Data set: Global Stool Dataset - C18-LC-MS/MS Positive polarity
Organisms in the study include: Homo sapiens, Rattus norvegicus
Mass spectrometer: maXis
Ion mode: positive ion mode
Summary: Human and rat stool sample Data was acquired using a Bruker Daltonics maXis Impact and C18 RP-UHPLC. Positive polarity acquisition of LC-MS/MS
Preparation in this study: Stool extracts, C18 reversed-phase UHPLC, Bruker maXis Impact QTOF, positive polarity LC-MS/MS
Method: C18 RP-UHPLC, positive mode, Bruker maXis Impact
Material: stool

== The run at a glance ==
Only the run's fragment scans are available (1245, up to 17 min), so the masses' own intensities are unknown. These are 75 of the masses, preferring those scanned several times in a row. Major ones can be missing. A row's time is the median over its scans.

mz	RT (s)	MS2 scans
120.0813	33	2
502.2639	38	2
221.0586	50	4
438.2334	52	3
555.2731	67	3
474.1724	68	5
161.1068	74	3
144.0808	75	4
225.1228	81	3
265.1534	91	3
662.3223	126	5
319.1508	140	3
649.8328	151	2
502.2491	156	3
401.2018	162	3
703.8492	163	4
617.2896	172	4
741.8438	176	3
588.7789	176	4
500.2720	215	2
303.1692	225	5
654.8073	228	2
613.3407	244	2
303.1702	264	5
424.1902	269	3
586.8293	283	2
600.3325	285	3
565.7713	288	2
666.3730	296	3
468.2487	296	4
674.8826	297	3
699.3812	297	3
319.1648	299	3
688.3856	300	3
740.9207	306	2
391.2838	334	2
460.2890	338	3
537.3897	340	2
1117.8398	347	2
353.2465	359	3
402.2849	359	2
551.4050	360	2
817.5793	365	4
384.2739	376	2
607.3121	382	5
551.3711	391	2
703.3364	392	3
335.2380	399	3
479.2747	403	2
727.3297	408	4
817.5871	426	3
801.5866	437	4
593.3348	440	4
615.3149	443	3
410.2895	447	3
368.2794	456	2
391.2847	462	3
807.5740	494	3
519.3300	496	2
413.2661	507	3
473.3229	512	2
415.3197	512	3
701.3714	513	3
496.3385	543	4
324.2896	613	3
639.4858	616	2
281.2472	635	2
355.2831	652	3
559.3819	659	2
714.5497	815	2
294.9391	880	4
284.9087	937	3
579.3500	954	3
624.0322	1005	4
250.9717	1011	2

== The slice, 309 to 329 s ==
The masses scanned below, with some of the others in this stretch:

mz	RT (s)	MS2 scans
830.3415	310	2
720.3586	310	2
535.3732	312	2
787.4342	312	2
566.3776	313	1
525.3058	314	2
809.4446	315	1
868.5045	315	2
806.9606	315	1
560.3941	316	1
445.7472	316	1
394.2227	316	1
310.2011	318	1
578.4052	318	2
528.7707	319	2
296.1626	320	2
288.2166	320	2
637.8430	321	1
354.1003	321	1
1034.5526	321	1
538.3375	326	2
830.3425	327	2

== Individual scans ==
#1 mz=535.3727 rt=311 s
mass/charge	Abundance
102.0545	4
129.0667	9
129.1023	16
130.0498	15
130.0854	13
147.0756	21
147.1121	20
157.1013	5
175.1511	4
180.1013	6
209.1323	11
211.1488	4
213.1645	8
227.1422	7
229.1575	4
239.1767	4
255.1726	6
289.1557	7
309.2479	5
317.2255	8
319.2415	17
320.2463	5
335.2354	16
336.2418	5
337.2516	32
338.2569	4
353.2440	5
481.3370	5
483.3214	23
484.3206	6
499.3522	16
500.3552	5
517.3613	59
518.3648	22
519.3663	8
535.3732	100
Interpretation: Ion C30H51N2O6+, likely [M+H]+ of C30H50N2O6; structure open. Class: Steroids and steroid derivatives.
Peak assignments:
- 102.0545 = C4H8NO2+
- 129.1023 = C6H13N2O+
- 130.0498 = C5H8NO3+
- 130.0854 = C6H12NO2+
- 147.0756 = C5H11N2O3+
- 147.1121 = C6H15N2O2+
- 157.1013 = C12H13+
- 180.1013 = C10H14NO2+
- 209.1323 = C16H17+
- 211.1488 = C16H19+
- 213.1645 = C16H21+
- 227.1422 = C16H19O+
- 229.1575 = C16H21O+
- 255.1726 = C18H23O+
- 289.1557 = C16H21N2O3+
- 353.2440 = C19H33N2O4+
- 483.3214 = C29H43N2O4+
- 499.3522 = C30H47N2O4+ (loss of 2 H2O)
- 517.3613 = C30H49N2O5+ (loss of H2O)
- 535.3732 = C30H51N2O6+ precursor
Structure candidates for C30H50N2O6 [M+H]+, most likely first:
- CC(CCC(=O)NC(CCCCN)C(=O)O)C1CCC2C3C(O)CC4CC(=O)CCC4(C)C3CC(O)C12C (in silico) 0.10
- none of these 0.90

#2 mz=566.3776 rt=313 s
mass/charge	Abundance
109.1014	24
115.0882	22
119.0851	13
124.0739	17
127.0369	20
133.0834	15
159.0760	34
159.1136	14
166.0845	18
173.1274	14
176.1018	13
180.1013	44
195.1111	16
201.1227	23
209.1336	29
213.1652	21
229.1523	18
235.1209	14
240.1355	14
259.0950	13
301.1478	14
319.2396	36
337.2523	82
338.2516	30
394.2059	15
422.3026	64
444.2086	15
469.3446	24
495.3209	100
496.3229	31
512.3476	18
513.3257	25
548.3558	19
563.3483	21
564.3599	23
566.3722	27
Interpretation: Tentatively Citrulline-CA, CC(CCC(=O)NC(CCCNC(N)=O)C(=O)O)C1CCC2C3C(O)CC4CC(O)CCC4(C)C3CC(O)C12C or a related isomer (C30H51N3O7, [M+H]+). Class: Steroids and steroid derivatives.
Peak assignments:
- 109.1014 = C8H13+
- 119.0851 = C9H11+
- 127.0369 = C4H5N3O2+•
- 159.0760 = C6H11N2O3+
- 173.1274 = C8H17N2O2+
- 176.1018 = C6H14N3O3+
- 180.1013 = C10H14NO2+
- 195.1111 = C10H15N2O2+
- 201.1227 = C9H17N2O3+
- 235.1209 = C16H15N2+
- 240.1355 = C13H20O4+•
- 259.0950 = C15H15O4+
- 338.2516 = C16H36NO6+
- 394.2059 = C20H30N2O6+•
- 469.3446 = C29H45N2O3+
- 495.3209 = C30H43N2O4+
- 512.3476 = C30H46N3O4+ (loss of 3 H2O)
- 566.3722 = C30H52N3O7+ precursor
Structure candidates for C30H51N3O7 [M+H]+, most likely first:
- Citrulline-CA, CC(CCC(=O)NC(CCCNC(N)=O)C(=O)O)C1CCC2C3C(O)CC4CC(O)CCC4(C)C3CC(O)C12C 0.10
- none of these 0.90

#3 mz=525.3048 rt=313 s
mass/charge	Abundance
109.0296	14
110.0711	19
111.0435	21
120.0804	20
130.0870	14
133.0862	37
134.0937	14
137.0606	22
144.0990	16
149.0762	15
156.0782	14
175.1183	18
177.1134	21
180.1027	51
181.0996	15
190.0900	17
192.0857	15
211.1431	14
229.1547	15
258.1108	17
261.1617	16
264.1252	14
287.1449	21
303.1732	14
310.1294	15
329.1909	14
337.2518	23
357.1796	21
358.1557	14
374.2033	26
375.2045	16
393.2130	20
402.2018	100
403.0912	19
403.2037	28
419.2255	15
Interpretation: Low-mass fragments fit 133.0862 C6H13O3+, 130.0870 C6H12NO2+, 120.0804 C8H10N+. Commonly read as 133.0862 (polyethylene glycol unit), 120.0804 (phenylalanine immonium), though other structures fit.

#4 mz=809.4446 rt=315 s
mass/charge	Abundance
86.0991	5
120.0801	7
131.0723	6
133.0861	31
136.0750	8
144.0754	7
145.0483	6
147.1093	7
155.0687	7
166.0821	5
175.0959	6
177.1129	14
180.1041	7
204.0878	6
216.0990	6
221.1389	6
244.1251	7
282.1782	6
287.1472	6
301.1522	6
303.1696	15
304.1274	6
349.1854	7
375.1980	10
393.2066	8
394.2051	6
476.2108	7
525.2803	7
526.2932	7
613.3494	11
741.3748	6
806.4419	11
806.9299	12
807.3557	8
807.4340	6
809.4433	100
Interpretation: Low-mass fragments fit 144.0754 C5H10N3O2+, 133.0861 C6H13O3+, 120.0801 C8H10N+. Commonly read as 133.0861 (polyethylene glycol unit), 120.0801 (phenylalanine immonium), though other structures fit.

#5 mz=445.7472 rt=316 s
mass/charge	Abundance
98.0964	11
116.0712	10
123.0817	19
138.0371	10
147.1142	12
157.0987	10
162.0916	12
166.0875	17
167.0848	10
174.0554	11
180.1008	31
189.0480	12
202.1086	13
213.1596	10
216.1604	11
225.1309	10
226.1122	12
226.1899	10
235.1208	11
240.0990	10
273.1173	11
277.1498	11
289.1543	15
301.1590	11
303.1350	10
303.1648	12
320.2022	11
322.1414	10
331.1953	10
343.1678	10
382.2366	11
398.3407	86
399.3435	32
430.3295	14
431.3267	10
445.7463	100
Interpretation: Low-mass fragments fit 116.0712 C5H10NO2+, 98.0964 C6H12N+.

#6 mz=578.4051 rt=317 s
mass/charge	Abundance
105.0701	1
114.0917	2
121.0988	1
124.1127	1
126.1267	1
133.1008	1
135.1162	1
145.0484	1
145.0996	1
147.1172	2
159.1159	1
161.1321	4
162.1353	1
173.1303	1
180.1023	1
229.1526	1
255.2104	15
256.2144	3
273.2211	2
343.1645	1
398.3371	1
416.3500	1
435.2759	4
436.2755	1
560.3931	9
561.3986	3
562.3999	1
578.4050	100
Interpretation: [M+H]+ of C33H55NO7; probably CC1CCC2(NC1)OC1CC3C4CCC5CC(OC6OC(CO)C(O)C(O)C6O)CCC5(C)C4CCC3(C)C1C2C or a near isomer. Class: Steroids and steroid derivatives.
Peak assignments:
- 105.0701 = C8H9+
- 114.0917 = C6H12NO+
- 124.1127 = C8H14N+
- 126.1267 = C8H16N+
- 133.1008 = C10H13+
- 135.1162 = C10H15+
- 145.0484 = C6H9O4+
- 147.1172 = C11H15+
- 159.1159 = C12H15+
- 161.1321 = C12H17+
- 180.1023 = C10H14NO2+
- 255.2104 = C19H27+
- 273.2211 = C19H29O+
- 416.3500 = C27H46NO2+
- 435.2759 = C25H39O6+
- 560.3931 = C33H54NO6+ (loss of H2O)
- 578.4050 = C33H56NO7+ precursor

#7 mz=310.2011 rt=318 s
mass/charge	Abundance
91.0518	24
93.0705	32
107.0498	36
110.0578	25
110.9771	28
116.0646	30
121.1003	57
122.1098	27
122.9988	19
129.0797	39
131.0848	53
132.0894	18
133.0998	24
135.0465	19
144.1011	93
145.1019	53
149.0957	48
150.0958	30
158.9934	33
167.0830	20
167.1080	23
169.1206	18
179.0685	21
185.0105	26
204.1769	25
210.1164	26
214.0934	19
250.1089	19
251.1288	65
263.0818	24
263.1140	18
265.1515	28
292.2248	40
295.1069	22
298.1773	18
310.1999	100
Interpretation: Ion formula C17H28NO4+; adduct and structure open.

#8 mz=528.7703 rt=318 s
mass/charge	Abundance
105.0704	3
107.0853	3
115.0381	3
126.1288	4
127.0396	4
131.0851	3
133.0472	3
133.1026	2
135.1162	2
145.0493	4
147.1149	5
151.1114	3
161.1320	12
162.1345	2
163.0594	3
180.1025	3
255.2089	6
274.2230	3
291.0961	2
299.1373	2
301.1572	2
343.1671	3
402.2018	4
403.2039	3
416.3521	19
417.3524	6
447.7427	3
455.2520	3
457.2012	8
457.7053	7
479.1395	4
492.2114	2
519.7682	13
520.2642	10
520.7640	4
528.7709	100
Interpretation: Low-mass fragments fit 161.1320 C12H17+, 135.1162 C10H15+, 131.0851 C10H11+, 115.0381 C5H7O3+, 107.0853 C8H11+, 105.0704 C8H9+.

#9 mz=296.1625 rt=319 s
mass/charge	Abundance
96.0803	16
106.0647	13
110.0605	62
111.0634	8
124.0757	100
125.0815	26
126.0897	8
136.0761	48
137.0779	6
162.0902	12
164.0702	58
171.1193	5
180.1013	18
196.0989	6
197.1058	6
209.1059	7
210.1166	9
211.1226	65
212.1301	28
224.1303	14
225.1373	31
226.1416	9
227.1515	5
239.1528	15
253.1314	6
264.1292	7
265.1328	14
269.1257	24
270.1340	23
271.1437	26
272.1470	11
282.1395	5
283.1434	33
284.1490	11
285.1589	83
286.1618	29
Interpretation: Low-mass fragments fit 136.0761 C8H10NO+, 110.0605 C6H8NO+, 106.0647 C7H8N+, 96.0803 C6H10N+. Commonly read as 136.0761 (tyrosine immonium), though other structures fit.

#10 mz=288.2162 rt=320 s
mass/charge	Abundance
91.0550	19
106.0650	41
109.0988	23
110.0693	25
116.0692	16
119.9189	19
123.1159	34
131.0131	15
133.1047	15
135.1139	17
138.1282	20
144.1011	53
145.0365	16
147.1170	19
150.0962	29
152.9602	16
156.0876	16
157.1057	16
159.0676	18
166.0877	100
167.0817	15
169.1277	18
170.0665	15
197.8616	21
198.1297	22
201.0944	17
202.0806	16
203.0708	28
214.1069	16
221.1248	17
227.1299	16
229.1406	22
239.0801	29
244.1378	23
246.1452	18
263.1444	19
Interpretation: Ion formula probably C15H30NO4+. Some main peaks are unassigned, so the spectrum may be mixed.

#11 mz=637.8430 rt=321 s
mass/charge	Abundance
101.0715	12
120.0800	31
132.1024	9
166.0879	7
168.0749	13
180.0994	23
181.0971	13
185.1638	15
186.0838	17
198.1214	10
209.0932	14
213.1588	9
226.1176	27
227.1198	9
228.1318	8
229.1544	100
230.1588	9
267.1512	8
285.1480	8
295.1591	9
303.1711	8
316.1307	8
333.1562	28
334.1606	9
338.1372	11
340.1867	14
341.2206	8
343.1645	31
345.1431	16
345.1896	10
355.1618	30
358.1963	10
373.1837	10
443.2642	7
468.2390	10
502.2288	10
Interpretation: Low-mass fragments fit 132.1024 C6H14NO2+, 120.0800 C8H10N+, 101.0715 C4H9N2O+. Commonly read as 120.0800 (phenylalanine immonium), though other structures fit.

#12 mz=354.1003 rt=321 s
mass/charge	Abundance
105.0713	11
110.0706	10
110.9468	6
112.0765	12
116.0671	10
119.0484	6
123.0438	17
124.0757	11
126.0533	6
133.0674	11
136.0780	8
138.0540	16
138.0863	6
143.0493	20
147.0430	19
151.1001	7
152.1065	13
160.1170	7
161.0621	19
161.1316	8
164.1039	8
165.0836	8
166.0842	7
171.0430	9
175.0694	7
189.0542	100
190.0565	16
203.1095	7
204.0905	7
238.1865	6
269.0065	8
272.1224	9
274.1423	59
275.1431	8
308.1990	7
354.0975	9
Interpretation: Ion C16H20NO6S+, likely [M+H]+ of C16H19NO6S; structure open.
Peak assignments:
- 112.0765 = C6H10NO+
- 119.0484 = C8H7O+
- 123.0438 = C7H7O2+
- 124.0757 = C7H10NO+
- 133.0674 = C6H13OS+
- 136.0780 = C5H14NOS+
- 138.0540 = C7H8NO2+
- 143.0493 = C10H7O+
- 147.0430 = C9H7O2+
- 152.1065 = C9H14NO+
- 161.0621 = C7H13O2S+
- 161.1316 = C12H17+
- 171.0430 = C11H7O2+
- 189.0542 = C11H9O3+
- 274.1423 = C16H20NO3+ (loss of SO3)
- 354.0975 = C16H20NO6S+ precursor
Structure candidates for C16H19NO6S [M+H]+, most likely first:
- O=C(C=CC=Cc1ccc(O)c(OS(=O)(=O)O)c1)N1CCCCC1 (in silico) 0.08
- O=C(C=CC=Cc1ccc(OS(=O)(=O)O)c(O)c1)N1CCCCC1 (in silico) 0.07
- none of these 0.85

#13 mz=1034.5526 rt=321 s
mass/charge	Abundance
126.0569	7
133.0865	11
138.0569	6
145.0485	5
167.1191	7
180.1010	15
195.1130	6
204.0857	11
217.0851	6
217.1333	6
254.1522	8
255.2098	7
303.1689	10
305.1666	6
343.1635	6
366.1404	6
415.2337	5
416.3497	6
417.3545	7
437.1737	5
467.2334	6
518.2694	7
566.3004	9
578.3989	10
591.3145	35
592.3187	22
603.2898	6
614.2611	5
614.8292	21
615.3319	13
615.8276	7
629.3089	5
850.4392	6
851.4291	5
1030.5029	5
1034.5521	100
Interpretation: Tentatively Tomatine, CC1CCC2(NC1)OC1CC3C4CCC5CC(OC6OC(CO)C(OC7OC(CO)C(O)C(OC8OCC(O)C(O)C8O)C7OC7OC(CO)C(O)C(O)C7O)C(O)C6O)CCC5(C)C4CCC3(C)C1C2C or a related isomer (C50H83NO21, [M+H]+). Class: Steroids and steroid derivatives.
Peak assignments:
- 133.0865 = C6H13O3+
- 145.0485 = C6H9O4+
- 180.1010 = C10H14NO2+
- 204.0857 = C8H14NO5+
- 217.0851 = C13H13O3+
- 254.1522 = C17H20NO+
- 255.2098 = C19H27+
- 343.1635 = C16H25NO7+•
- 366.1404 = C14H24NO10+
- 416.3497 = C27H46NO2+
- 417.3545 = C24H49O5+
- 437.1737 = C29H25O4+
- 467.2334 = C35H31O+
- 518.2694 = C35H36NO3+
- 591.3145 = C32H47O10+
- 592.3187 = C24H50NO15+
- 603.2898 = C28H45NO13+•
- 615.3319 = C31H51O12+
- 850.4392 = C40H68NO18+
- 851.4291 = C40H67O19+
- 1034.5521 = C50H84NO21+ precursor

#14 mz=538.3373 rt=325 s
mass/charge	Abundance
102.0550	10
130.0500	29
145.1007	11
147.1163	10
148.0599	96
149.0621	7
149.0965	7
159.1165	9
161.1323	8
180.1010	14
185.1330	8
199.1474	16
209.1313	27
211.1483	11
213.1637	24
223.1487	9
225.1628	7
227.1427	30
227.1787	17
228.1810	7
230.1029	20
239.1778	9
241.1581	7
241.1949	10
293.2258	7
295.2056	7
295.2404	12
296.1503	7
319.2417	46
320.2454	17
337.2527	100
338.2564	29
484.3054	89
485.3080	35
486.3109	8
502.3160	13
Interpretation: Putatively Glu-CA (C29H47NO8, [M+H]+): CC(CCC(=O)NC(CCC(=O)O)C(=O)O)C1CCC2C3C(O)CC4CC(O)CCC4(C)C3CC(O)C12C.
Peak assignments:
- 102.0550 = C4H8NO2+
- 130.0500 = C5H8NO3+
- 145.1007 = C11H13+
- 147.1163 = C11H15+
- 148.0599 = C5H10NO4+ (*NC(CCC(=O)O)C(=O)O)
- 159.1165 = C12H15+
- 161.1323 = C12H17+
- 185.1330 = C14H17+
- 199.1474 = C15H19+
- 209.1313 = C16H17+
- 211.1483 = C16H19+
- 213.1637 = C16H21+
- 223.1487 = C17H19+
- 225.1628 = C17H21+
- 227.1427 = C16H19O+
- 227.1787 = C17H23+
- 230.1029 = C10H16NO5+ (*C(C)CCC(=O)NC(CCC(=O)O)C(=O)O)
- 241.1581 = C17H21O+
- 241.1949 = C18H25+
- 293.2258 = C22H29+
- 295.2056 = C21H27O+
- 295.2404 = C22H31+
- 484.3054 = C29H42NO5+ (loss of 3 H2O)
- 502.3160 = C29H44NO6+ (loss of 2 H2O)

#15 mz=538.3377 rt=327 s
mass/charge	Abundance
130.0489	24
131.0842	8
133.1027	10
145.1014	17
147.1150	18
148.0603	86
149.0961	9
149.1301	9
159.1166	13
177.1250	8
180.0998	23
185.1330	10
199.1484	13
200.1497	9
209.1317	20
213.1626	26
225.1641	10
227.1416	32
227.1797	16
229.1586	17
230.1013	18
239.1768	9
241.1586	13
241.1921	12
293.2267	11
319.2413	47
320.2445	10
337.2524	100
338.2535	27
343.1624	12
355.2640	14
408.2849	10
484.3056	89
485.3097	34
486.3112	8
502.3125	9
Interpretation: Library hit: Glu-CA; C29H47NO8; [M+H]+; CC(CCC(=O)NC(CCC(=O)O)C(=O)O)C1CCC2C3C(O)CC4CC(O)CCC4(C)C3CC(O)C12C.
Peak assignments:
- 130.0489 = C5H8NO3+
- 145.1014 = C11H13+
- 148.0603 = C5H10NO4+ (*NC(CCC(=O)O)C(=O)O)
- 159.1166 = C12H15+
- 185.1330 = C14H17+
- 199.1484 = C15H19+
- 209.1317 = C16H17+
- 213.1626 = C16H21+
- 225.1641 = C17H21+
- 227.1416 = C16H19O+
- 227.1797 = C17H23+
- 229.1586 = C16H21O+
- 230.1013 = C10H16NO5+ (*C(C)CCC(=O)NC(CCC(=O)O)C(=O)O)
- 241.1586 = C17H21O+
- 293.2267 = C22H29+
- 355.2640 = C24H35O2+
- 484.3056 = C29H42NO5+ (loss of 3 H2O)
- 502.3125 = C29H44NO6+ (loss of 2 H2O)

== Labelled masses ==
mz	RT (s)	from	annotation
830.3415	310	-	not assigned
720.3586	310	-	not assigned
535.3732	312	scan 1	probably C30H50N2O6 [M+H]+
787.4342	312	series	likely a PEG-type polymer or detergent, one of a series 44.026 Da apart in neutral mass
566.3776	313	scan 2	tentatively Citrulline-CA or an isomer, C30H51N3O7 [M+H]+
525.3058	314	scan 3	not assigned
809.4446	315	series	likely a PEG-type polymer or detergent, one of a series 44.026 Da apart in neutral mass
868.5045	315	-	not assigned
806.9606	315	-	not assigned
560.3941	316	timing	probably [M+H-H2O]+ of the molecule that gives 578.4052 (C33H55NO7)
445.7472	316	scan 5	not assigned
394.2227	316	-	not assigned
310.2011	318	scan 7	probably C17H28NO4+
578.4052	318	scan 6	likely CC1CCC2(NC1)OC1CC3C4CCC5CC(OC6OC(CO)C(O)C(O)C6O)CCC5(C)C4CCC3(C)C1C2C or an isomer, C33H55NO7 [M+H]+
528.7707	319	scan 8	not assigned
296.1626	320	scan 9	not assigned
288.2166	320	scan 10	tentatively C15H30NO4+ (the spectrum may be mixed)
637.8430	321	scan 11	not assigned
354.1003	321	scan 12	probably C16H19NO6S [M+H]+
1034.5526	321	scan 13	tentatively Tomatine or an isomer, C50H83NO21 [M+H]+
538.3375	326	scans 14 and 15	putatively Glu-CA, C29H47NO8 [M+H]+
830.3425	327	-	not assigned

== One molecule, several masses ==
- At 318 s, 2 masses probably come from one molecule, likely CC1CCC2(NC1)OC1CC3C4CCC5CC(OC6OC(CO)C(O)C(O)C6O)CCC5(C)C4CCC3(C)C1C2C or an isomer (C33H55NO7): 578.4052 [M+H]+ and 560.3941 [M+H-H2O]+.